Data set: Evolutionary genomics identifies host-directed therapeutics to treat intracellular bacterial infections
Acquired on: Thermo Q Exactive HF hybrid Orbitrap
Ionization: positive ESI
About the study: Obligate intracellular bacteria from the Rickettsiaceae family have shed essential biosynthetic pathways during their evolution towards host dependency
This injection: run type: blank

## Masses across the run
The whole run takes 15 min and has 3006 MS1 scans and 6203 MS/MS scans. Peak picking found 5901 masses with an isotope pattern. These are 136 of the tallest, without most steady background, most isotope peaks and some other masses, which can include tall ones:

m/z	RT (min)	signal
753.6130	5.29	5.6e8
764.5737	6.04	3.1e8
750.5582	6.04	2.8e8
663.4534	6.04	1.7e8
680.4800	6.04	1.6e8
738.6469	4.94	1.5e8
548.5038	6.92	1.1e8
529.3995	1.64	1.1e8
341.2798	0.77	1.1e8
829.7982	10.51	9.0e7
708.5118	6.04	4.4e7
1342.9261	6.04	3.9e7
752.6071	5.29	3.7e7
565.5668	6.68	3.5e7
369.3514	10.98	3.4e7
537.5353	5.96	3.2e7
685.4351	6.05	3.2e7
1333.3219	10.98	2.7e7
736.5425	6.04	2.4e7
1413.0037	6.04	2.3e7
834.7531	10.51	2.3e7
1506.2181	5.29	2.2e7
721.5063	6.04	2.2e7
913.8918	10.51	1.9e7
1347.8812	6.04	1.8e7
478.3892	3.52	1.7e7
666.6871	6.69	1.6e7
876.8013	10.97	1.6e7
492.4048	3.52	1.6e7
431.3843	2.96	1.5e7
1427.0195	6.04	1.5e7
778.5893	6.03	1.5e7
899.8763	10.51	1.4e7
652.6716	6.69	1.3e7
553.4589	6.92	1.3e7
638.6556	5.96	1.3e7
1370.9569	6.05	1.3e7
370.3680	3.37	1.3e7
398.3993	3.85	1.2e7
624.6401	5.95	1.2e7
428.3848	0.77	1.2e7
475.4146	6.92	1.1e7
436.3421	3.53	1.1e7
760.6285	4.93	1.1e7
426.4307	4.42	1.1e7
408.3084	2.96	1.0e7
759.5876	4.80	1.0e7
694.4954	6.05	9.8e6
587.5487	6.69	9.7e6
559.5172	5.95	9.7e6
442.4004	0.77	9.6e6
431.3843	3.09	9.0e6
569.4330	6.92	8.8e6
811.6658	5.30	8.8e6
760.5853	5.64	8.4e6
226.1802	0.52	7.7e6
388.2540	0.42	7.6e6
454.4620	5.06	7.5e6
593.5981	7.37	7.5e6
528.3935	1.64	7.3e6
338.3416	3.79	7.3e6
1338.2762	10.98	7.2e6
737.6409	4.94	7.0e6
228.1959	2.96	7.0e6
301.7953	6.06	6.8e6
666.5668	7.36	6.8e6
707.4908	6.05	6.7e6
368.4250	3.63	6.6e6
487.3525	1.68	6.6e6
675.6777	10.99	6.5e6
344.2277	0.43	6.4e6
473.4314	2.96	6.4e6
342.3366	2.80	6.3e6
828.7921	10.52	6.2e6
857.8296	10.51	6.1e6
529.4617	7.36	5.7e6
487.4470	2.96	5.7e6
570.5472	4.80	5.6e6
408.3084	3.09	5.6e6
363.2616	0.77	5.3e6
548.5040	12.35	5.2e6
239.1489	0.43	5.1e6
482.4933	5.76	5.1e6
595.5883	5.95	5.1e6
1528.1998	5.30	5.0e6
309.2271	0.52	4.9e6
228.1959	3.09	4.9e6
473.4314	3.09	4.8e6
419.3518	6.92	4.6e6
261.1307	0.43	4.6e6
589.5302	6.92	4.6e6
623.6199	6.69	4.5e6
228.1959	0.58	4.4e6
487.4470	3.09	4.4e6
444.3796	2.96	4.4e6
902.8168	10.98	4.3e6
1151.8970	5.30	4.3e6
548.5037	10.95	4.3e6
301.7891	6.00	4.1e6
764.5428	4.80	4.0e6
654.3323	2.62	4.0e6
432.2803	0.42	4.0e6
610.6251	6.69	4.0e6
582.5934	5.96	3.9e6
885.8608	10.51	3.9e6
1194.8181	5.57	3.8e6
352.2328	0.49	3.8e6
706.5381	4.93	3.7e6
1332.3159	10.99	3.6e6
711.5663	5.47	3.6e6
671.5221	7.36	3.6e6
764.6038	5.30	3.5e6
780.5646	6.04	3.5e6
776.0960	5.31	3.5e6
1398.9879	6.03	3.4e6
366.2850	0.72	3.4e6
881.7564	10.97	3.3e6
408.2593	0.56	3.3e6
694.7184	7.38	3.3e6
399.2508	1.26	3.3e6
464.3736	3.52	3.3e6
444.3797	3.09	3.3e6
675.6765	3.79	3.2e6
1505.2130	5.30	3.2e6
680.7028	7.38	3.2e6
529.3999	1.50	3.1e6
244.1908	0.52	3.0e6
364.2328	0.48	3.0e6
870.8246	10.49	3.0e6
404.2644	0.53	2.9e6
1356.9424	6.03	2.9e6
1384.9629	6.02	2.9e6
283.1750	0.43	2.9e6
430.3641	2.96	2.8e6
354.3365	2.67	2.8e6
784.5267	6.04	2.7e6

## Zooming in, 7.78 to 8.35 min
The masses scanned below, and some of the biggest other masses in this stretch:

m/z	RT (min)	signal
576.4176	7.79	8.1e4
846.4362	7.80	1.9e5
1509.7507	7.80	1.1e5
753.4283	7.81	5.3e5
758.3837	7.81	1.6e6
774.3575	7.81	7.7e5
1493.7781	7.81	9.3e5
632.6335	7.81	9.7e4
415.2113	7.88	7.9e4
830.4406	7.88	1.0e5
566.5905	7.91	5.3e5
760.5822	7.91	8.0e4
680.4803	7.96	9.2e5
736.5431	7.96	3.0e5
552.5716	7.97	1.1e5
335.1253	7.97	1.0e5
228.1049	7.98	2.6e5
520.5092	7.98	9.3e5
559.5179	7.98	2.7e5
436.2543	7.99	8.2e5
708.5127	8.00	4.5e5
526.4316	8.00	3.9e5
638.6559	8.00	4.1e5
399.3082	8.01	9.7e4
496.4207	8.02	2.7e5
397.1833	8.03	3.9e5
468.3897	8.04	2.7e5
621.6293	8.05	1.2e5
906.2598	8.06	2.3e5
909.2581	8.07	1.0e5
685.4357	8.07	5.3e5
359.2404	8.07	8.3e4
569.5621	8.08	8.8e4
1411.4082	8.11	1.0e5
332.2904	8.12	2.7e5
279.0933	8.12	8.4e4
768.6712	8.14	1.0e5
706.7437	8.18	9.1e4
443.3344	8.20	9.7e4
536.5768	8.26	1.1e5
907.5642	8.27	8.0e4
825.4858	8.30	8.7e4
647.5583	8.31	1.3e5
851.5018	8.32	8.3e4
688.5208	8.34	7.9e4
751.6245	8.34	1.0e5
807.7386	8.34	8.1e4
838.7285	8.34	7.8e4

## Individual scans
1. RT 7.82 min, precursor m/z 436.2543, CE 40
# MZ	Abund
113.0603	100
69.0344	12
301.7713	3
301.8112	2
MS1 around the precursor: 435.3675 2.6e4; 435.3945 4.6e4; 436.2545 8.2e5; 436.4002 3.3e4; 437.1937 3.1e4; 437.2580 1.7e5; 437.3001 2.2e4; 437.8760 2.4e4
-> Tentatively C=C(C)C(=O)OCCOCCOCCOCCOCCOCCOC(=O)C(=C)C (C20H34O9, [M+NH4]+). Likely class: Carboxylic acids and derivatives.
Candidates for C20H34O9 [M+NH4]+, with the chance of each: C=C(C)C(=O)OCCOCCOCCOCCOCCOCCOC(=O)C(=C)C, p=0.68 | not listed, p=0.32
Annotated peaks: 113.0603 = C6H9O2+ | 69.0344 = C4H5O+

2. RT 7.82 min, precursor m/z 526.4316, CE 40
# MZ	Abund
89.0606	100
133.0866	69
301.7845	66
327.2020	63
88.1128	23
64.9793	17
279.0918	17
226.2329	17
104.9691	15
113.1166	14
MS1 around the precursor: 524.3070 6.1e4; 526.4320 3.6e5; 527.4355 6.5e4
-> Ion formula probably C27H60NO8+.

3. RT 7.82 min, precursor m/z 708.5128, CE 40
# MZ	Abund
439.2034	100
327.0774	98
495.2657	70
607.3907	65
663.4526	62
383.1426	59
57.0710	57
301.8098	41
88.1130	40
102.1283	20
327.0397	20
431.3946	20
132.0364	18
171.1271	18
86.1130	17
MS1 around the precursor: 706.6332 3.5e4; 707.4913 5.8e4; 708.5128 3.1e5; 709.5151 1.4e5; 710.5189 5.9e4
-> Small ions: 102.1283 C6H16N+, 88.1130 C5H14N+.

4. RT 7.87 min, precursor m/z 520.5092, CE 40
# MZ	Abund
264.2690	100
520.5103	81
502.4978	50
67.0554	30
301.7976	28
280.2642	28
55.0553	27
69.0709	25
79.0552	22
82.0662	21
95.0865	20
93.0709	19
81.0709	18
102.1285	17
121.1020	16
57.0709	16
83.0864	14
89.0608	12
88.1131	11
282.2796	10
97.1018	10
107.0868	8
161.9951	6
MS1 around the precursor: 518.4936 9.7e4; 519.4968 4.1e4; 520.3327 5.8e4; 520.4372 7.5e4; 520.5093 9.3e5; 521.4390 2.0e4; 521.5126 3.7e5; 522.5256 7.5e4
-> Composition C34H66NO2+; not identified further.
Annotated peaks: 520.5103 = C34H66NO2+ precursor | 121.1020 = C9H13+ | 107.0868 = C8H11+ | 102.1285 = C6H16N+ | 97.1018 = C7H13+ | 95.0865 = C7H11+ | 93.0709 = C7H9+ | 88.1131 = C5H14N+ | 83.0864 = C6H11+ | 82.0662 = C5H8N+ | 81.0709 = C6H9+ | 79.0552 = C6H7+ | 69.0709 = C5H9+ | 67.0554 = C5H7+ | 57.0709 = C4H9+ | 55.0553 = C4H7+

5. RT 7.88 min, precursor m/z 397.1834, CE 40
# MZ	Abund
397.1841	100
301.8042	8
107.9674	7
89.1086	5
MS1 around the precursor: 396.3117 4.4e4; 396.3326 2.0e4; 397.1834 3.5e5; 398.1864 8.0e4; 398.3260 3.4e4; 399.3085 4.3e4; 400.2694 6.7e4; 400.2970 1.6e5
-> Composition C18H30NaO8+; not identified further. Another ion of the same compound would help confirm this.

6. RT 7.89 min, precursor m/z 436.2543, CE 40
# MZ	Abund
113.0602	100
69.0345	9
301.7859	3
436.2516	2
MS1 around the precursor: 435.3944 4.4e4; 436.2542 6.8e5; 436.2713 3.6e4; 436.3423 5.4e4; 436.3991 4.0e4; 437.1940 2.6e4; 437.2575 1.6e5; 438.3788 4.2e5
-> C20H38NO9+; most likely C20H34O9 as [M+NH4]+. No structure assigned. Likely class: Carboxylic acids and derivatives.
Candidates for C20H34O9 [M+NH4]+, with the chance of each: C=C(C)C(=O)OCCOCCOCCOCCOCCOCCOC(=O)C(=C)C, p=0.57 | not listed, p=0.43
Annotated peaks: 436.2516 = C20H38NO9+ precursor | 113.0602 = C6H9O2+ | 69.0345 = C4H5O+

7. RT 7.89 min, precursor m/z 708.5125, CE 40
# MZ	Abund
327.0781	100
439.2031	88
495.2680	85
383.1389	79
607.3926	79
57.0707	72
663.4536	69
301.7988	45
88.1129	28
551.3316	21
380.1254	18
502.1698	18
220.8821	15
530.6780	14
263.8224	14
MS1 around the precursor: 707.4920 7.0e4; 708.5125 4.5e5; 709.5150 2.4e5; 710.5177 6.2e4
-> Small ions: 88.1129 C5H14N+, 57.0707 C4H9+.

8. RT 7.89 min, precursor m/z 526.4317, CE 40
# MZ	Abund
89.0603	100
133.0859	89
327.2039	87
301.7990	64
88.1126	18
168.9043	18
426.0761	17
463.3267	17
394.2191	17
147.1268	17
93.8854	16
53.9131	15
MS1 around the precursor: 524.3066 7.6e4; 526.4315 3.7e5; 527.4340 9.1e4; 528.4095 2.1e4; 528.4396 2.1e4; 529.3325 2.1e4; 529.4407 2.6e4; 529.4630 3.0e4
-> C27H60NO8+; most likely C27H56O8 as [M+NH4]+. No structure assigned. Likely class: Organooxygen compounds. A better scan would help confirm this.
Candidates for C27H56O8 [M+NH4]+, with the chance of each: CCCCCCCCCCCCCOCCOCCOCCOCCOCCOCCOCCO, p=0.17 | CCCCCCCCCCCC(C)OCCOCCOCCOCCOCCOCCOCCO (in silico), p=0.09 | not listed, p=0.74
Annotated peaks: 327.2039 = C14H31O8+

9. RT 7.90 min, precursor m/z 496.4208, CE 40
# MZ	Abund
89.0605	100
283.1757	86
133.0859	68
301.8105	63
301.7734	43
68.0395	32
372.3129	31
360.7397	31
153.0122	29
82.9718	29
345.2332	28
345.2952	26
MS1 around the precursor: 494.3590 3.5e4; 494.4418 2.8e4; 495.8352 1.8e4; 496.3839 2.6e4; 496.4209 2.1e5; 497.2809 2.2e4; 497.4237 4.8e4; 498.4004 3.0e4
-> Ion formula probably C26H58NO7+. Much of the strong signal is not assigned to this ion.

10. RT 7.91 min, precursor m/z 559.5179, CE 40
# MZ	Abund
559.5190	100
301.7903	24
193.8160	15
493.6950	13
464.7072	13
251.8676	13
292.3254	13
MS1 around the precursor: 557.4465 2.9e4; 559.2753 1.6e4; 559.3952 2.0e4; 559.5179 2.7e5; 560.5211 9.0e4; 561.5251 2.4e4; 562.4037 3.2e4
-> Likely inorganic or metal-containing ion.

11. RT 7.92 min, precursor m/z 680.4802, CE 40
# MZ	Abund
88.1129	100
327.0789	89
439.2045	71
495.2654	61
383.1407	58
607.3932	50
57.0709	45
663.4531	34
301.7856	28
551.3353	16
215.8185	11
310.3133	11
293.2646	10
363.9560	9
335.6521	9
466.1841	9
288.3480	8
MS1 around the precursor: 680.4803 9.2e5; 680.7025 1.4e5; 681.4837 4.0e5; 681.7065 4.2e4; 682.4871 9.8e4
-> Composition C42H67NO4P+; not identified further. Another ion of the same compound would help confirm this.

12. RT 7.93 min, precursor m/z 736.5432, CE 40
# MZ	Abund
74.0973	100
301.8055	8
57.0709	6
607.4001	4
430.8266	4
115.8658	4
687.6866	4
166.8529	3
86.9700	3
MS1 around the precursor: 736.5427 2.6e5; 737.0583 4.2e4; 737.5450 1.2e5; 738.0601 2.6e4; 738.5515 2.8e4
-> Ranked ion formulas (unconfirmed): C46H75NO4P+, score 0.14. Small ions: 74.0973 C4H12N+.

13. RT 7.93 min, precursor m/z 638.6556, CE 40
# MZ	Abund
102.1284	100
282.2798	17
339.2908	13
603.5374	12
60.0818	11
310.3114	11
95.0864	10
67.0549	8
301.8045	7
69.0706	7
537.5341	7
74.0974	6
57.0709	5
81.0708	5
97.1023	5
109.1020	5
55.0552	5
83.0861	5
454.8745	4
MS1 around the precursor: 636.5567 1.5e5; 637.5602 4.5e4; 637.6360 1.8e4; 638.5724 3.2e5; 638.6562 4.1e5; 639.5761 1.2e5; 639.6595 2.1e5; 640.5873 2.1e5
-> Ranked ion formulas (unconfirmed): C40H84N3O2+, score 0.42. Small ions: 102.1284 C6H16N+, 97.1023 C7H13+, 95.0864 C7H11+, 81.0708 C6H9+, 69.0706 C5H9+, 67.0549 C5H7+.

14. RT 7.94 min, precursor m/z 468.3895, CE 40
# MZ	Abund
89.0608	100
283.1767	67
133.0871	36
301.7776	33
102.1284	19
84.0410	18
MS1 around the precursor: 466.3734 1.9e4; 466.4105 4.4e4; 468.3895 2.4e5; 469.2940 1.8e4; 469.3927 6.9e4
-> C24H54NO7+; most likely C24H50O7 as [M+NH4]+. No structure assigned. Likely class: Organooxygen compounds.
Candidates for C24H50O7 [M+NH4]+, with the chance of each: Hexaethylene glycol monododecyl ether, CCCCCCCCCCCCOCCOCCOCCOCCOCCOCCO, p=0.14 | CCCCCCCCCCC(C)OCCOCCOCCOCCOCCOCCO (in silico), p=0.10 | CC(C)CC(C)CC(CC(C)C)OCCOCCOCCOCCOCCOCCO, p=0.05 | not listed, p=0.71
Annotated peaks: 283.1767 = C12H27O7+

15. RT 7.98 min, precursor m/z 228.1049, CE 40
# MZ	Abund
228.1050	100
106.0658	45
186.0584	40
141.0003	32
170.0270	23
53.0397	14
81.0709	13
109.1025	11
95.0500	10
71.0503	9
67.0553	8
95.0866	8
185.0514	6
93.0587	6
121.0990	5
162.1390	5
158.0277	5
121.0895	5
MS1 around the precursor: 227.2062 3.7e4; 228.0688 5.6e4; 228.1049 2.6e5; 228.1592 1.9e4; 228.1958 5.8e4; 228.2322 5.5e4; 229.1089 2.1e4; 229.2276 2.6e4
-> Likely metal adduct ion.

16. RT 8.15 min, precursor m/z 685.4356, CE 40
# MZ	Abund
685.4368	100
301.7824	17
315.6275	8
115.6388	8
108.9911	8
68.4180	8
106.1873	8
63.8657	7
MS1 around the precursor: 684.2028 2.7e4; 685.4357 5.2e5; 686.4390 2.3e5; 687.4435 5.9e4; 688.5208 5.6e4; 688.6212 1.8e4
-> Composition C42H63NaO4P+; not identified further. Another ion of the same compound would help confirm this.

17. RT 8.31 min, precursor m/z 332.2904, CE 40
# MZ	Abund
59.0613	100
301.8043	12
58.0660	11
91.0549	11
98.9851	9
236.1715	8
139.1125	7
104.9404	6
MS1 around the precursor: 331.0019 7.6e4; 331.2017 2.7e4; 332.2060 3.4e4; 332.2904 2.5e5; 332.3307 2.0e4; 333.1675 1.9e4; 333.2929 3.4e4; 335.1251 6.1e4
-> Small ions: 91.0549 C7H7+.

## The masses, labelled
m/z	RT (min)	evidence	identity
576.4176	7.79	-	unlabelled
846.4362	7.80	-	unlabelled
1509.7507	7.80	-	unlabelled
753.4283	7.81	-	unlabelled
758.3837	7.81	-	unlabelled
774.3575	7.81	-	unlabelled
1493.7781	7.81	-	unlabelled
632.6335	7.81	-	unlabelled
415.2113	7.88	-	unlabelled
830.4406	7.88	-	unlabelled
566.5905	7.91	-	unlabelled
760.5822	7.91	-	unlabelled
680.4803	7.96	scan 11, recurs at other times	probably C42H67NO4P+ (perhaps background, or a peak's tail)
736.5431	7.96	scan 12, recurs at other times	unlabelled (perhaps background, or a peak's tail)
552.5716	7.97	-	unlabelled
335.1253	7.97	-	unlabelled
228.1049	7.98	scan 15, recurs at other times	probably a metal adduct ion (perhaps background, or a peak's tail)
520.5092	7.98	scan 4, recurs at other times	C34H66NO2+ (perhaps background, or a peak's tail)
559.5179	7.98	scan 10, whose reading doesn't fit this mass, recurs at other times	unlabelled (perhaps background, or a peak's tail)
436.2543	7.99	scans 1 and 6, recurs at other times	tentatively C=C(C)C(=O)OCCOCCOCCOCCOCCOCCOC(=O)C(=C)C, C20H34O9 [M+NH4]+, usually a lab contaminant (perhaps background, or a peak's tail)
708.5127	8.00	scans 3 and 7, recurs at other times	unlabelled (perhaps background, or a peak's tail)
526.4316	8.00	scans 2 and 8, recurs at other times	probably C27H56O8 [M+NH4]+ (perhaps background, or a peak's tail)
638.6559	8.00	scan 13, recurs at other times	unlabelled (perhaps background, or a peak's tail)
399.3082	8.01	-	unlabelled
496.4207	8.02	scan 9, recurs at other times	tentatively C26H58NO7+ (the spectrum may be mixed) (perhaps background, or a peak's tail)
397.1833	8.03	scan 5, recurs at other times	probably C18H30NaO8+ (perhaps background, or a peak's tail)
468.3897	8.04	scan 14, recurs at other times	probably C24H50O7 [M+NH4]+ (perhaps background, or a peak's tail)
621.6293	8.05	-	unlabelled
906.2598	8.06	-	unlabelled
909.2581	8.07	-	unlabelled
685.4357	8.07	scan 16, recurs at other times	probably C42H63NaO4P+ (perhaps background, or a peak's tail)
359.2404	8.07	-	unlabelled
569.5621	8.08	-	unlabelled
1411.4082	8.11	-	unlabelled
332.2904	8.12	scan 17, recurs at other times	unlabelled (perhaps background, or a peak's tail)
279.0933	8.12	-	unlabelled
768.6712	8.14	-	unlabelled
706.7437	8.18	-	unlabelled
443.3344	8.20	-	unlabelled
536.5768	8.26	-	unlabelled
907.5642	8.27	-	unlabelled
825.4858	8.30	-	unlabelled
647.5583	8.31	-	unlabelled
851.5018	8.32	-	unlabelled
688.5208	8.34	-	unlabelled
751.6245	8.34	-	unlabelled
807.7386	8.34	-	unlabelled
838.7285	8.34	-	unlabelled